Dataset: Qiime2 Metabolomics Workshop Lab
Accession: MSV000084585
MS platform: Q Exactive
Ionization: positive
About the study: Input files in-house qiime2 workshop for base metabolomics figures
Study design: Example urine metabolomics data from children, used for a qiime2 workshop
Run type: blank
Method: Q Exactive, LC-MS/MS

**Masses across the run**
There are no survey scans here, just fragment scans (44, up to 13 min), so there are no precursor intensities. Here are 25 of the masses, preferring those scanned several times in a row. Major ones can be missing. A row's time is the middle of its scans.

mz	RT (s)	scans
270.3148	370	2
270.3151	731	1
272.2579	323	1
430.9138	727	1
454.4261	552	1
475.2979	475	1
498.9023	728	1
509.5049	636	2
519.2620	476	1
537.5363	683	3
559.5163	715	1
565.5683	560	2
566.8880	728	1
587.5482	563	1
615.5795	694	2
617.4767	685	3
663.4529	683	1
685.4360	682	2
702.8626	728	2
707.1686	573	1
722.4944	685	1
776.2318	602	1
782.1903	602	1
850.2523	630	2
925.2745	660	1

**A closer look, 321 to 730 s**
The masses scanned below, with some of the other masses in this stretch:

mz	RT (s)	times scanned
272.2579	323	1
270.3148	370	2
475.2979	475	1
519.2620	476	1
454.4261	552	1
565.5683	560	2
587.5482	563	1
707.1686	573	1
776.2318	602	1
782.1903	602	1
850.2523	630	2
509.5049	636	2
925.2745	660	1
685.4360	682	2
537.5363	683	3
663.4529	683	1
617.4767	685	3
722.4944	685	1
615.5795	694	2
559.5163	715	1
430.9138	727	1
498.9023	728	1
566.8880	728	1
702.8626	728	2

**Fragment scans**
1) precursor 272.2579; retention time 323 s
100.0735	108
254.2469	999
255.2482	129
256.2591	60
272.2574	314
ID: C16H34NO2+; most likely C16H33NO2 as [M+H]+. No structure assigned.
Candidates for C16H33NO2 [M+H]+, with the chance of each: CCCCCCCCCCCCN1CCOC(O)C1 (in silico) (11%); none of these (89%)
Annotated peaks: 272.2574 precursor; 254.2469 C16H32NO+ (loss of H2O)

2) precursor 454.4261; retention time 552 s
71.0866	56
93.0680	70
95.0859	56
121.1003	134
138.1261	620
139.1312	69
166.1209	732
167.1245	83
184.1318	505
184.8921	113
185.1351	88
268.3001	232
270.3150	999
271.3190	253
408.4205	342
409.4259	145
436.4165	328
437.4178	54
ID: Tentatively 10-(octadecylamino)-10-oxodecanoic acid, CCCCCCCCCCCCCCCCCCNC(=O)CCCCCCCCC(=O)O or a related isomer (C28H55NO3, [M+H]+). Likely class: Fatty Acyls.
Annotated peaks: 436.4165 C28H54NO2+ (loss of H2O); 408.4205 C27H54NO+ (loss of CH2O2); 270.3150 C18H40N+; 268.3001 C18H38N+; 184.1318 C10H18NO2+; 166.1209 C10H16NO+; 138.1261 C9H16N+; 121.1003 C9H13+; 95.0859 C7H11+; 93.0680 C7H9+; 71.0866 C5H11+

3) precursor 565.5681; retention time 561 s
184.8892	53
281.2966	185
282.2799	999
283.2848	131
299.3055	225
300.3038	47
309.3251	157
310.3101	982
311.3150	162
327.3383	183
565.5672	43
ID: [M+H]+ of C36H72N2O2; probably N-[2-(hexadecanoylamino)ethyl]octadecanamide, CCCCCCCCCCCCCCCCCC(=O)NCCNC(=O)CCCCCCCCCCCCCCC or a near isomer. Likely class: Fatty Acyls.
Annotated peaks: 565.5672 precursor; 327.3383 C20H43N2O+; 310.3101 C20H40NO+; 309.3251 C20H41N2+; 299.3055 C18H39N2O+; 282.2799 C18H36NO+; 281.2966 C18H37N2+

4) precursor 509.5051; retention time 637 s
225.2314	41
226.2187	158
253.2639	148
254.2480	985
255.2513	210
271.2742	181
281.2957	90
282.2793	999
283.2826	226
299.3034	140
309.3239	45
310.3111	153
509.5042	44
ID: Tentatively N-[2-(tetradecanoylamino)ethyl]hexadecanamide, CCCCCCCCCCCCCCCC(=O)NCCNC(=O)CCCCCCCCCCCCC or a related isomer (C32H64N2O2, [M+H]+). Likely class: Fatty Acyls.
Annotated peaks: 509.5042 precursor; 310.3111 C20H40NO+; 309.3239 C20H41N2+; 299.3034 C18H39N2O+; 282.2793 C18H36NO+; 281.2957 C18H37N2+; 271.2742 C16H35N2O+; 254.2480 C16H32NO+; 253.2639 C16H33N2+; 225.2314 C14H29N2+

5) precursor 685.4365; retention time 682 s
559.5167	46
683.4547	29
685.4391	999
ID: Composition C42H63NaO4P+; not identified further. This ion alone may not settle the call.

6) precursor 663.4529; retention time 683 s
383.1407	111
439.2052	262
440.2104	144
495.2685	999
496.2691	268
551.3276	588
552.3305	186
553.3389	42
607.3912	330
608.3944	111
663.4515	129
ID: [M+H]+, C42H63O4P, CC(C)(C)c1ccc(OP(=O)(Oc2ccc(C(C)(C)C)cc2C(C)(C)C)Oc2ccc(C(C)(C)C)cc2C(C)(C)C)c(C(C)(C)C)c1, Tris(2,4-di-tert-butylphenyl)phosphate [level 2]. (Organic phosphoric acids and derivatives).
Annotated peaks: 663.4515 precursor; 607.3912 C38H56O4P+ (loss of C4H8); 553.3389 C34H50O4P+; 551.3276 C34H48O4P+; 495.2685 C30H40O4P+; 439.2052 C26H32O4P+; 383.1407 C22H24O4P+

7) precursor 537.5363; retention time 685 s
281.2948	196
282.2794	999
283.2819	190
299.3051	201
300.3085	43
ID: Tentatively N-[2-(hexadecanoylamino)ethyl]hexadecanamide, CCCCCCCCCCCCCCCC(=O)NCCNC(=O)CCCCCCCCCCCCCCC or a related isomer (C34H68N2O2, [M+H]+). Likely class: Fatty Acyls.
Annotated peaks: 299.3051 C18H39N2O+; 282.2794 C18H36NO+; 281.2948 C18H37N2+

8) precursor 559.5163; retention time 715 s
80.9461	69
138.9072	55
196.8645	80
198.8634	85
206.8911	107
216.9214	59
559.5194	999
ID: Reads as inorganic or metal-containing ion.

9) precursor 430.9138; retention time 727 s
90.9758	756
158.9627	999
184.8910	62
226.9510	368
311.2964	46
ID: Reads as salt cluster ion.

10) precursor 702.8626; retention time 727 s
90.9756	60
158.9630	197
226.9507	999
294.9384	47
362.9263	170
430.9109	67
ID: Reads as salt cluster ion.

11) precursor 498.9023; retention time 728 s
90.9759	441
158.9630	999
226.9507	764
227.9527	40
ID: Reads as salt cluster ion.

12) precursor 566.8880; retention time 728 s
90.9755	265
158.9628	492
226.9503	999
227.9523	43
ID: Reads as salt cluster ion.

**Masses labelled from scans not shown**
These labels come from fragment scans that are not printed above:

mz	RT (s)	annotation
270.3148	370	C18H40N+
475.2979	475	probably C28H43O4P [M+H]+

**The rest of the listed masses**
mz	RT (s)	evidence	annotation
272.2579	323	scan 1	probably C16H33NO2 [M+H]+
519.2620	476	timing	probably [M+2Na-H]+ of the molecule that gives 475.2979 (C28H43O4P)
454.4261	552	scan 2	tentatively 10-(octadecylamino)-10-oxodecanoic acid or an isomer, C28H55NO3 [M+H]+, usually a lab contaminant
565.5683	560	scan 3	likely N-[2-(hexadecanoylamino)ethyl]octadecanamide or an isomer, C36H72N2O2 [M+H]+, usually a lab contaminant
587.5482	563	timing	probably [M+Na]+ of the molecule that gives 565.5683 (likely N-[2-(hexadecanoylamino)ethyl]octadecanamide or an isomer), usually a lab contaminant
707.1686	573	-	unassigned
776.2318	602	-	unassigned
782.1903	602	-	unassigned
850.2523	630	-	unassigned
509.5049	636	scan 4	tentatively N-[2-(tetradecanoylamino)ethyl]hexadecanamide or an isomer, C32H64N2O2 [M+H]+, usually a lab contaminant
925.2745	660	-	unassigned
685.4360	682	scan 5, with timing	probably [M+Na]+ of the molecule that gives 663.4529 (putatively Tris(2,4-di-tert-butylphenyl)phosphate), usually a lab contaminant
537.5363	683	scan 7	tentatively N-[2-(hexadecanoylamino)ethyl]hexadecanamide or an isomer, C34H68N2O2 [M+H]+, usually a lab contaminant
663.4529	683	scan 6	putatively Tris(2,4-di-tert-butylphenyl)phosphate, C42H63O4P [M+H]+, usually a lab contaminant
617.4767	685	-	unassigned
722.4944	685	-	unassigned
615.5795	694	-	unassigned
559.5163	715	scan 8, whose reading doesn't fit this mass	unassigned
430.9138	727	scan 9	probably a salt cluster ion
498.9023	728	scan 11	probably a salt cluster ion
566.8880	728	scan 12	probably a salt cluster ion
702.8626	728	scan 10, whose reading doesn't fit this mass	unassigned

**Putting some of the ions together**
- At 475 s, 2 masses probably come from one molecule, C28H43O4P: 475.2979 [M+H]+ and 519.2620 [M+2Na-H]+.
- At 560 s, 2 masses probably come from one molecule, likely N-[2-(hexadecanoylamino)ethyl]octadecanamide or an isomer (C36H72N2O2), usually a lab contaminant: 565.5683 [M+H]+ and 587.5482 [M+Na]+.
- At 683 s, 2 masses probably come from one molecule, putatively Tris(2,4-di-tert-butylphenyl)phosphate (C42H63O4P), usually a lab contaminant: 663.4529 [M+H]+ and 685.4360 [M+Na]+.